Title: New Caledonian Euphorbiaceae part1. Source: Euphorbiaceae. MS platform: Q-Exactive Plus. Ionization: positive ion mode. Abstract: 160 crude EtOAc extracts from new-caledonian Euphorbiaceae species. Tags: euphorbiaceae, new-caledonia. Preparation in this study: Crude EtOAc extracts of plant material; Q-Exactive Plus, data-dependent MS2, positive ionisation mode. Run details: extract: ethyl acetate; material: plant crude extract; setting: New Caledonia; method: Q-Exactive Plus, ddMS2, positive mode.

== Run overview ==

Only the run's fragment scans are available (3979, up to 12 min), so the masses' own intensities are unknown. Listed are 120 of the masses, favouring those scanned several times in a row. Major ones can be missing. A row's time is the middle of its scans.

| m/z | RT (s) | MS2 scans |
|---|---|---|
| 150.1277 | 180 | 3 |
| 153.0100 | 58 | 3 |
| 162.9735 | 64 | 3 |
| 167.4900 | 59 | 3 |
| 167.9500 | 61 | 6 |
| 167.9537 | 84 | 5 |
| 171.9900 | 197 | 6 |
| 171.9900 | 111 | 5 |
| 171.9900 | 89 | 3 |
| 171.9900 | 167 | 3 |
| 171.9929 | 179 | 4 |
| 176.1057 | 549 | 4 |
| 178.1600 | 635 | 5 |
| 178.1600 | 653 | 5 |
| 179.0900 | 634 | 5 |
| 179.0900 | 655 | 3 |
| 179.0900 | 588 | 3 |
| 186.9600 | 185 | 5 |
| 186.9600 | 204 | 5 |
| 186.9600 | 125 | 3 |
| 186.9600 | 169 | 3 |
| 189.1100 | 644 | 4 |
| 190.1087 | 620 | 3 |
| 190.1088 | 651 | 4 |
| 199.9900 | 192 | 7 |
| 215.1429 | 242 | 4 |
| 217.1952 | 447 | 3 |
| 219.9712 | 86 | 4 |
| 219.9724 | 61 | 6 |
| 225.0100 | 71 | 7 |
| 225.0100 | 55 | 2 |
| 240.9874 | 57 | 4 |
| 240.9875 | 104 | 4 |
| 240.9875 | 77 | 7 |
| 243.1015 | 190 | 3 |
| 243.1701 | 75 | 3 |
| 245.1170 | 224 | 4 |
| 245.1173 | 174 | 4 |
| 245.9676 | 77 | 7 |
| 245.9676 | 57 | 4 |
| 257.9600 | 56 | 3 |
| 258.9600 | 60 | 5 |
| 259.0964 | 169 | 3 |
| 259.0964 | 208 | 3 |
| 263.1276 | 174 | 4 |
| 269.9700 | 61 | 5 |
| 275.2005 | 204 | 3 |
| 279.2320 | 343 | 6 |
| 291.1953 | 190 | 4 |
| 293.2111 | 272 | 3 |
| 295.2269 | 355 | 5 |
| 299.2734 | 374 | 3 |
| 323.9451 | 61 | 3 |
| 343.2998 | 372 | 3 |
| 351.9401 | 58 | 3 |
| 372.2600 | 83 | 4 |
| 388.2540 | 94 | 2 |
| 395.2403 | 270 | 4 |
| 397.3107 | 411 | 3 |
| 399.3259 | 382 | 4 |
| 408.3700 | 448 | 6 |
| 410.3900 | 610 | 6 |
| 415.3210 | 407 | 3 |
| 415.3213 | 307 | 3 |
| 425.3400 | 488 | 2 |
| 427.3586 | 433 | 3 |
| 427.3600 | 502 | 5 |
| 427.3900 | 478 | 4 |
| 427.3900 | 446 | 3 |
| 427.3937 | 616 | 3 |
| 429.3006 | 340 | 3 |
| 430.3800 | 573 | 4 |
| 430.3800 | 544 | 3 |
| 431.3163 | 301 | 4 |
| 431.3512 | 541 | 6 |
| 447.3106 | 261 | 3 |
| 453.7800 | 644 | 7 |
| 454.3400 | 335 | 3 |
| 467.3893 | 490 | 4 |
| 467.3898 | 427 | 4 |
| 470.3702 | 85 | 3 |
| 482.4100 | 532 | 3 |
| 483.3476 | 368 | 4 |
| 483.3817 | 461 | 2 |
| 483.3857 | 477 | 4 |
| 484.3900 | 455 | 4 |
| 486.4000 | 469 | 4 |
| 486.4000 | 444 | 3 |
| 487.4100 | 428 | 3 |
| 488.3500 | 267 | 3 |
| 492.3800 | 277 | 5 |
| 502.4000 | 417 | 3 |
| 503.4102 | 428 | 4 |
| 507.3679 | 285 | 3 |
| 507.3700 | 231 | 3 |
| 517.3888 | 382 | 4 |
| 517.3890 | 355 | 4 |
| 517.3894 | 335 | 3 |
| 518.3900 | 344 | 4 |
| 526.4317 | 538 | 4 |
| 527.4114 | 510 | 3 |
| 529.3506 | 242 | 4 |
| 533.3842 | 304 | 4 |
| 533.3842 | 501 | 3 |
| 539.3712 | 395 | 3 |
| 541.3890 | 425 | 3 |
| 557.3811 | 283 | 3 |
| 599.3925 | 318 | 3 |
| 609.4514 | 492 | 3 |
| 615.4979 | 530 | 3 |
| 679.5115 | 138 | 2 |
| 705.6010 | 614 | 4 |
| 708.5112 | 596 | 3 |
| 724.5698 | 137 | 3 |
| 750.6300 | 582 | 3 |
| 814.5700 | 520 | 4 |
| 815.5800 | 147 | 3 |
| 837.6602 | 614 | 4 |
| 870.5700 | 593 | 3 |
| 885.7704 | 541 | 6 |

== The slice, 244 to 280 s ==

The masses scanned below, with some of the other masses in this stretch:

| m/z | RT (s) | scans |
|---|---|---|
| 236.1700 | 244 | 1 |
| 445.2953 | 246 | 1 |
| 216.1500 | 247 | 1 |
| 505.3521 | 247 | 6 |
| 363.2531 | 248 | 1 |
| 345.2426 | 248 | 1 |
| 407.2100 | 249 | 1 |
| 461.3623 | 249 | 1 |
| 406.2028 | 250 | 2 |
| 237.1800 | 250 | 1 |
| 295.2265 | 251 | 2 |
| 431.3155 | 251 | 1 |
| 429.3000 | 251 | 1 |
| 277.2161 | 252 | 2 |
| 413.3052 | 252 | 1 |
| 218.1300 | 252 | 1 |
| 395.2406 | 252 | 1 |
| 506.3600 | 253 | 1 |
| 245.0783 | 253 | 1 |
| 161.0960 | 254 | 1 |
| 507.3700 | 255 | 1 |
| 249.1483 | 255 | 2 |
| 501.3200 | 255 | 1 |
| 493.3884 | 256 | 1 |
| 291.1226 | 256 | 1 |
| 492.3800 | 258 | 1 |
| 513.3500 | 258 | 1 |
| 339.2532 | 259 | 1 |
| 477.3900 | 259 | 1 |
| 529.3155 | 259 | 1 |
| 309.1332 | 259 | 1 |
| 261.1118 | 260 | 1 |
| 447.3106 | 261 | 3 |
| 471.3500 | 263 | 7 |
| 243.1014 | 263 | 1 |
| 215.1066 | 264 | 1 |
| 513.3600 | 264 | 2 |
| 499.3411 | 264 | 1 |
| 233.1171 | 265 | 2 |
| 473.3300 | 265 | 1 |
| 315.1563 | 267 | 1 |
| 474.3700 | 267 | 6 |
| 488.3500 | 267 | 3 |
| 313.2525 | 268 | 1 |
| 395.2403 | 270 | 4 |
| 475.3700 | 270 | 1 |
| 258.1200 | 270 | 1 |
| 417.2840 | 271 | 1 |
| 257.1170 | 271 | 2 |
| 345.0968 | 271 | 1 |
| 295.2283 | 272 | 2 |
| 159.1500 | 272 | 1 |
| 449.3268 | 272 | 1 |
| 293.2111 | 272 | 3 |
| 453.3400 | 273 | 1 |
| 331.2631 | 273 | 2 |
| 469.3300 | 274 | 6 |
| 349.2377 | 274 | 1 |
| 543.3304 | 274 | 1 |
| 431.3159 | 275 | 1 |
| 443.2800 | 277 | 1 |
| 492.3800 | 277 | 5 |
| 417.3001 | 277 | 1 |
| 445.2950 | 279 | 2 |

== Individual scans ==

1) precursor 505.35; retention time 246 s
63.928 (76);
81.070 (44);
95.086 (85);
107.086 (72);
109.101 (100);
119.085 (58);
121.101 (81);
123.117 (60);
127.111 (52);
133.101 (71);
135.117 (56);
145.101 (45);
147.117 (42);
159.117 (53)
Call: Fragments with one fitting formula: 119.085 C9H11+, 109.101 C8H13+, 107.086 C8H11+, 95.086 C7H11+, 81.070 C6H9+. No confident formula. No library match.

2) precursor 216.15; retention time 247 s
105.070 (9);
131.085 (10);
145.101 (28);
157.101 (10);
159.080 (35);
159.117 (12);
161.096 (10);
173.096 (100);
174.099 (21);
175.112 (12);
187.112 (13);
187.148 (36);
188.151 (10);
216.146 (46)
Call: Fragments with one fitting formula: 157.101 C12H13+, 131.085 C10H11+, 105.070 C8H9+. No confident formula. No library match.

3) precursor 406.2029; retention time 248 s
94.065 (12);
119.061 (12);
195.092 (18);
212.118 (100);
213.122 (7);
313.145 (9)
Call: Fragments with one fitting formula: 119.061 C7H7N2+, 94.065 C6H8N+. No confident formula. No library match.

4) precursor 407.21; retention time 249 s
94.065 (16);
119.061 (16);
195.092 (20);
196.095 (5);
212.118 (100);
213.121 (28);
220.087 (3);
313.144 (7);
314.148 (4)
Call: Fragments with one fitting formula: 119.061 C7H7N2+, 94.065 C6H8N+. No confident formula. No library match.

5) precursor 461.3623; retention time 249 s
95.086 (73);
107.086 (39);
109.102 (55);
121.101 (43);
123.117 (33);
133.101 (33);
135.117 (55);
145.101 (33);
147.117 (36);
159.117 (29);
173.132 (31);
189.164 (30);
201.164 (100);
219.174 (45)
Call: Fragments with one fitting formula: 109.102 C8H13+, 107.086 C8H11+, 95.086 C7H11+. No confident formula. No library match.

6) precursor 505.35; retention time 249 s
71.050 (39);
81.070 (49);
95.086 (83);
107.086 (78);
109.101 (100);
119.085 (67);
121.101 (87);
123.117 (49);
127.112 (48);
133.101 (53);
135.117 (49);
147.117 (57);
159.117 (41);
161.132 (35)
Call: Fragments with one fitting formula: 119.085 C9H11+, 109.101 C8H13+, 107.086 C8H11+, 95.086 C7H11+, 81.070 C6H9+. No confident formula. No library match.

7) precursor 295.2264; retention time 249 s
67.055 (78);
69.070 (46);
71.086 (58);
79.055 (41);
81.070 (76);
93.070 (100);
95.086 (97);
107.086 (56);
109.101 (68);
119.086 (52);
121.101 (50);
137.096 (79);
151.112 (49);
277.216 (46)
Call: Lipid FA 18:3;O (C18H30O3, [M+H]+), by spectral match.

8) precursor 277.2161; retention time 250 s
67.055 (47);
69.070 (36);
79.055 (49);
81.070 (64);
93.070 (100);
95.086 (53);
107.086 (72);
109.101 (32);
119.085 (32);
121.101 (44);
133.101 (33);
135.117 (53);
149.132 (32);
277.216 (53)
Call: Lipid FA 18:4 (C18H28O2, [M+H]+), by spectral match.

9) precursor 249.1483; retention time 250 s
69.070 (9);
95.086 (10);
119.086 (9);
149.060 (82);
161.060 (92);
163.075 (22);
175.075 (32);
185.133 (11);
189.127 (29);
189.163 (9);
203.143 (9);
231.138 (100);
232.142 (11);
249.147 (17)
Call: Neutral losses: H2O (water) to 231.138. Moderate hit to Atractylenolide III, C=C1CCCC2(C)CC3(O)OC(=O)C(C)=C3CC12; C15H20O3 as [M+H]+. The formula is firmer than the structure.

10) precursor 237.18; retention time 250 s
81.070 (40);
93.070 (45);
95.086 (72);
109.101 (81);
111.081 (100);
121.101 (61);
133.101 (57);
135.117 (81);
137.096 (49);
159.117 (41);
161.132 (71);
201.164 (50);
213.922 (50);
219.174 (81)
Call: No confident formula. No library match.

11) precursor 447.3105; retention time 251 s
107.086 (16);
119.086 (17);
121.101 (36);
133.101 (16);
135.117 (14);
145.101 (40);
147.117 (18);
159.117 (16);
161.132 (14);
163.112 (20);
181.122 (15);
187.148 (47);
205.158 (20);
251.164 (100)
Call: Fragments with one fitting formula: 119.086 C9H11+, 107.086 C8H11+. No confident formula. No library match.

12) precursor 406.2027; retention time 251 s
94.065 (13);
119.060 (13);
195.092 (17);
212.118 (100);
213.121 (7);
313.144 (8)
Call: Fragments with one fitting formula: 119.060 C7H7N2+, 94.065 C6H8N+. No confident formula. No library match.

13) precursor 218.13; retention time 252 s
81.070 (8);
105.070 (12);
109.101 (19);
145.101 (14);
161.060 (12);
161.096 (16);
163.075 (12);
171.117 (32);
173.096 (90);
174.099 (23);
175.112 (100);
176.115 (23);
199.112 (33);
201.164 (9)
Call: Fragments with one fitting formula: 171.117 C13H15+, 109.101 C8H13+, 105.070 C8H9+, 81.070 C6H9+. No confident formula. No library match.

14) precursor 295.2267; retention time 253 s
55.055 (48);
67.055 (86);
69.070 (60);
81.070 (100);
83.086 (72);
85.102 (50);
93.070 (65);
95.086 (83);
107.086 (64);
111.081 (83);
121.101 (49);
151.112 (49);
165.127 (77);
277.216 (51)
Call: Assigned ions: 95.086 C7H11+, 81.070 C6H9+, 67.055 C5H7+. Lipid FA 18:3;O (C18H30O3, [M+H]+), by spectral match.

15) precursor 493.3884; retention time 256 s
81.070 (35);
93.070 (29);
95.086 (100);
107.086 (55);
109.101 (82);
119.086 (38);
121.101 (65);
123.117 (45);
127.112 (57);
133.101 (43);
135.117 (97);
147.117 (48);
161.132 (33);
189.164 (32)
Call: Fragments with one fitting formula: 119.086 C9H11+, 109.101 C8H13+, 107.086 C8H11+, 95.086 C7H11+, 81.070 C6H9+. No confident formula. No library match.

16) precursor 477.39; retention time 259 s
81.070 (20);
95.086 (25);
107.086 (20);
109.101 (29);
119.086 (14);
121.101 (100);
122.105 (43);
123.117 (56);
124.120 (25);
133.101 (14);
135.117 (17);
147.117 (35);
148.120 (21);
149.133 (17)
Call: Fragments with one fitting formula: 119.086 C9H11+, 109.101 C8H13+, 107.086 C8H11+, 95.086 C7H11+, 81.070 C6H9+. No confident formula. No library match.

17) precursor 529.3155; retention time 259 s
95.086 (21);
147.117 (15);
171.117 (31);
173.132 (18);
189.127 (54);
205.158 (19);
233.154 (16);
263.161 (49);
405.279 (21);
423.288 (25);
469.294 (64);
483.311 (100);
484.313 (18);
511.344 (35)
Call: Fragments with one fitting formula: 171.117 C13H15+, 95.086 C7H11+. No confident formula. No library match.

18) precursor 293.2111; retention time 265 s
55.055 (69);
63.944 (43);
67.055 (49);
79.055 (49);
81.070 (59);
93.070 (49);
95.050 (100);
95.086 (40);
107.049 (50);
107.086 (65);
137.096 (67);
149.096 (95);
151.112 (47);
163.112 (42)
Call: Assigned product ions: 149.096 C10H13O+, 95.050 C6H7O+, 55.055 C4H7+. [M+H-H2O]+ of FA 18:3;O2, C18H30O4; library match, given at the level the spectrum supports. Belongs to fatty acid.

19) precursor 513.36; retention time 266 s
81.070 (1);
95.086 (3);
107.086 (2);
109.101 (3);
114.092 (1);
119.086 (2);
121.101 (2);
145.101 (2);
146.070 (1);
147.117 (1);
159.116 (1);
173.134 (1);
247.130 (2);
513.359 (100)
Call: Fragments with one fitting formula: 119.086 C9H11+, 109.101 C8H13+, 107.086 C8H11+, 95.086 C7H11+, 81.070 C6H9+. No confident formula. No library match.

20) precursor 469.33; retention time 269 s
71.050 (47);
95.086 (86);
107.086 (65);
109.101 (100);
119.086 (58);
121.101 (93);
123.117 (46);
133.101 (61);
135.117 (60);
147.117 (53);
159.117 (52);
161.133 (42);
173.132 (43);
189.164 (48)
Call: Assigned ions: 119.086 C9H11+, 109.101 C8H13+, 107.086 C8H11+, 95.086 C7H11+. Level 3: C30H44O4 | [M+H]+ | CC1(C(=O)O)CCC2(C)CCC3(C)C(=C2C1)CC(=O)C1C2(C)CCC(=O)C(C)(C)C2CCC13C or isomer

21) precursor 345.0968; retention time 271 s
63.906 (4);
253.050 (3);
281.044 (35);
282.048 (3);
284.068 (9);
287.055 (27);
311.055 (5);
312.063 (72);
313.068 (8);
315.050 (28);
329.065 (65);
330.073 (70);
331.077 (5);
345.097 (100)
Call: Fragment formulas: 329.065 C17H13O7+, 315.050 C16H11O7+, 287.055 C15H11O6+, 281.044 C16H9O5+. [M+H]+ of santin (C18H16O7); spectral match. c12c(O)c(OC)c(O)cc1oc(-c1ccc(OC)cc1)c(OC)c2=O. Belongs to Flavonoids.

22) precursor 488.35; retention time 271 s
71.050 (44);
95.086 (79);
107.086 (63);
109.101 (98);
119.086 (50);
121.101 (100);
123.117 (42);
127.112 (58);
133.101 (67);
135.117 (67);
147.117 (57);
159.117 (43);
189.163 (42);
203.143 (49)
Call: Fragments with one fitting formula: 119.086 C9H11+, 109.101 C8H13+, 107.086 C8H11+, 95.086 C7H11+, 71.050 C4H7O+. No confident formula. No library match.

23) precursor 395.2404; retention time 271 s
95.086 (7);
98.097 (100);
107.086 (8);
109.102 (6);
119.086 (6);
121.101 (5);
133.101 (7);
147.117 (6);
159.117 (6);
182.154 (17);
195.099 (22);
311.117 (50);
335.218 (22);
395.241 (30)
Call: Fragments with one fitting formula: 119.086 C9H11+, 109.102 C8H13+, 107.086 C8H11+, 98.097 C6H12N+, 95.086 C7H11+. No confident formula. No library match.

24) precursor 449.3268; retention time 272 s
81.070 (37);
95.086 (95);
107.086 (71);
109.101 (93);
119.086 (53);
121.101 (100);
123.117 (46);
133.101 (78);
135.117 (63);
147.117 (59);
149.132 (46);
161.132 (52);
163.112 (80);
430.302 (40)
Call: Fragments with one fitting formula: 119.086 C9H11+, 109.101 C8H13+, 107.086 C8H11+, 95.086 C7H11+, 81.070 C6H9+. No confident formula. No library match.

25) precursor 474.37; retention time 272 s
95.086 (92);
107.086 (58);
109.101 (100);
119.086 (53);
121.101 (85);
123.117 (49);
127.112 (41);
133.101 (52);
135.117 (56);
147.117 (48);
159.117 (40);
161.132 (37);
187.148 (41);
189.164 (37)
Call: Fragments with one fitting formula: 127.112 C8H15O+, 119.086 C9H11+, 109.101 C8H13+, 107.086 C8H11+, 95.086 C7H11+. No confident formula. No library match.

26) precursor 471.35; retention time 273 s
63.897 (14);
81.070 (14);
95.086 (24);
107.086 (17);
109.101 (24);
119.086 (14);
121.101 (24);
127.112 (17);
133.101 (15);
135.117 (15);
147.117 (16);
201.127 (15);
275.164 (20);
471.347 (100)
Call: Fragments with one fitting formula: 119.086 C9H11+, 109.101 C8H13+, 107.086 C8H11+, 95.086 C7H11+, 81.070 C6H9+. No confident formula. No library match.

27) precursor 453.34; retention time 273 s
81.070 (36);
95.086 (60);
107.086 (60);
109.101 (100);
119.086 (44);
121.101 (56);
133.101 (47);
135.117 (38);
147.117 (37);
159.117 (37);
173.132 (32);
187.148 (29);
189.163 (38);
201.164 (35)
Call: Fragments with one fitting formula: 119.086 C9H11+, 109.101 C8H13+, 107.086 C8H11+, 95.086 C7H11+, 81.070 C6H9+. No confident formula. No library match.

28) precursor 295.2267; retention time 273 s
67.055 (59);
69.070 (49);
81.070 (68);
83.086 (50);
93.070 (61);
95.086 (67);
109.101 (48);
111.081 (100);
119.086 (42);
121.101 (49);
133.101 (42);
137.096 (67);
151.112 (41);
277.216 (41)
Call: Fragment formulas: 111.081 C7H11O+, 81.070 C6H9+. Formula C18H30O3 ([M+H]+), rings plus double bonds: 4. No structure assigned.

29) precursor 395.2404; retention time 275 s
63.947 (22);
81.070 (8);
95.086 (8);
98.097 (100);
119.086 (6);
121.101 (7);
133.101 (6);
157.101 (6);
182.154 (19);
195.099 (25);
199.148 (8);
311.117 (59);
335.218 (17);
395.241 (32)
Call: Fragments with one fitting formula: 157.101 C12H13+, 119.086 C9H11+, 98.097 C6H12N+, 95.086 C7H11+, 81.070 C6H9+. No confident formula. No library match.

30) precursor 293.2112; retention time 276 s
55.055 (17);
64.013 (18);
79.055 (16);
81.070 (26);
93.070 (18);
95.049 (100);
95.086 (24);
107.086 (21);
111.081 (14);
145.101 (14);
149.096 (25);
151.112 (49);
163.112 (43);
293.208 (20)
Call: [M+H-H2O]+ of FA 18:3;O2, C18H30O4; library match, given at the level the spectrum supports. The places of the oxygens and of any double bond are not determined.

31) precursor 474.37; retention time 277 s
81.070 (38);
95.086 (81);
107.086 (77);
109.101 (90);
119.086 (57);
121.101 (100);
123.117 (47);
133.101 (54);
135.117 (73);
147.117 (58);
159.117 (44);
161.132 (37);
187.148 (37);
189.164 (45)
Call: Fragments with one fitting formula: 119.086 C9H11+, 109.101 C8H13+, 107.086 C8H11+, 95.086 C7H11+, 81.070 C6H9+. No confident formula. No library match.

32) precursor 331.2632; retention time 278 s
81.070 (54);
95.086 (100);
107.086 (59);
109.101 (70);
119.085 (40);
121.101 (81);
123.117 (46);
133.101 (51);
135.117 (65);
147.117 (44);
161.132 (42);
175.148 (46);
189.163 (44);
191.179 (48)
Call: Tentative: FA 22:5 (C22H34O2, [M+H]+). Compound class: fatty acid.

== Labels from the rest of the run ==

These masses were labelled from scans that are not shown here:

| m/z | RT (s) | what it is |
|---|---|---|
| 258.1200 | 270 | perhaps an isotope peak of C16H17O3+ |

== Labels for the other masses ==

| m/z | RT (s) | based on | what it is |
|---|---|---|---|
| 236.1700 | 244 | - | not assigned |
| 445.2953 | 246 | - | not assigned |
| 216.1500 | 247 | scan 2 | not assigned |
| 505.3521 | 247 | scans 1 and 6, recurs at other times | not assigned (perhaps background, or a peak's tail) |
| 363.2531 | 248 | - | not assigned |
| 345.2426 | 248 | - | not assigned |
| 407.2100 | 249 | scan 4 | not assigned |
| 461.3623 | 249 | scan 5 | not assigned |
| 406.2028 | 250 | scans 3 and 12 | not assigned |
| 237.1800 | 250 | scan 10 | not assigned |
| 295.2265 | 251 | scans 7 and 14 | putatively FA 18:3;O, C18H30O3 [M+H]+ |
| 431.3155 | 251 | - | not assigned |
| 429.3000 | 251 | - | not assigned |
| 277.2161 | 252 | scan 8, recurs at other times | putatively FA 18:4, C18H28O2 [M+H]+ (perhaps background, or a peak's tail) |
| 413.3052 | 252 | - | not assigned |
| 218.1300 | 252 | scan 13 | not assigned |
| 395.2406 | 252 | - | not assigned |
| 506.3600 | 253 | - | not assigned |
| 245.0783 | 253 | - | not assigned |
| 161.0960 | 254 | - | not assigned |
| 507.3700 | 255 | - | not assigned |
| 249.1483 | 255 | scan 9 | tentatively Atractylenolide III or an isomer, C15H20O3 [M+H]+ |
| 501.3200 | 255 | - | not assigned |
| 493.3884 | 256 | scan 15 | not assigned |
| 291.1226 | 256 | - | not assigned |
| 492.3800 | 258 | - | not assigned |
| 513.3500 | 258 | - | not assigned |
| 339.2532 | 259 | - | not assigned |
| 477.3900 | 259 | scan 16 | not assigned |
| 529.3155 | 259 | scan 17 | not assigned |
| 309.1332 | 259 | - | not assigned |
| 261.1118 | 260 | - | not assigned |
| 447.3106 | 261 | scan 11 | not assigned |
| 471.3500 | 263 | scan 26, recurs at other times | not assigned (perhaps background, or a peak's tail) |
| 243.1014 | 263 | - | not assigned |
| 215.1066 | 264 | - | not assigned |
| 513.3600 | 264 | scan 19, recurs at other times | not assigned (perhaps background, or a peak's tail) |
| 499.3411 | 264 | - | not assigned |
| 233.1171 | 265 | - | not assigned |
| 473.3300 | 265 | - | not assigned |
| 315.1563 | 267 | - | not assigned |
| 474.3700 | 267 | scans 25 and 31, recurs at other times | not assigned (perhaps background, or a peak's tail) |
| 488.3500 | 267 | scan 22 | not assigned |
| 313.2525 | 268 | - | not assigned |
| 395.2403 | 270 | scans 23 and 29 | not assigned |
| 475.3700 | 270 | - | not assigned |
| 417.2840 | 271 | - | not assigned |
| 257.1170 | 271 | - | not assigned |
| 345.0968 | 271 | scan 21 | putatively santin, C18H16O7 [M+H]+ |
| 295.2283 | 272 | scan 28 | probably C18H30O3 [M+H]+ |
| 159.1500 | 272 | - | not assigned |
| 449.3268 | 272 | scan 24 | not assigned |
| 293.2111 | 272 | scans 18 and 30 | putatively FA 18:3;O2, C18H30O4 [M+H-H2O]+ |
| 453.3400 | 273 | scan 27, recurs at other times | not assigned (perhaps background, or a peak's tail) |
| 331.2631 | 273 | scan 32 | tentatively FA 22:5 or an isomer, C22H34O2 [M+H]+ |
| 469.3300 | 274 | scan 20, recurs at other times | tentatively CC1(C(=O)O)CCC2(C)CCC3(C)C(=C2C1)CC(=O)C1C2(C)CCC(=O)C(C)(C)C2CCC13C or an isomer, C30H44O4 [M+H]+ (perhaps background, or a peak's tail) |
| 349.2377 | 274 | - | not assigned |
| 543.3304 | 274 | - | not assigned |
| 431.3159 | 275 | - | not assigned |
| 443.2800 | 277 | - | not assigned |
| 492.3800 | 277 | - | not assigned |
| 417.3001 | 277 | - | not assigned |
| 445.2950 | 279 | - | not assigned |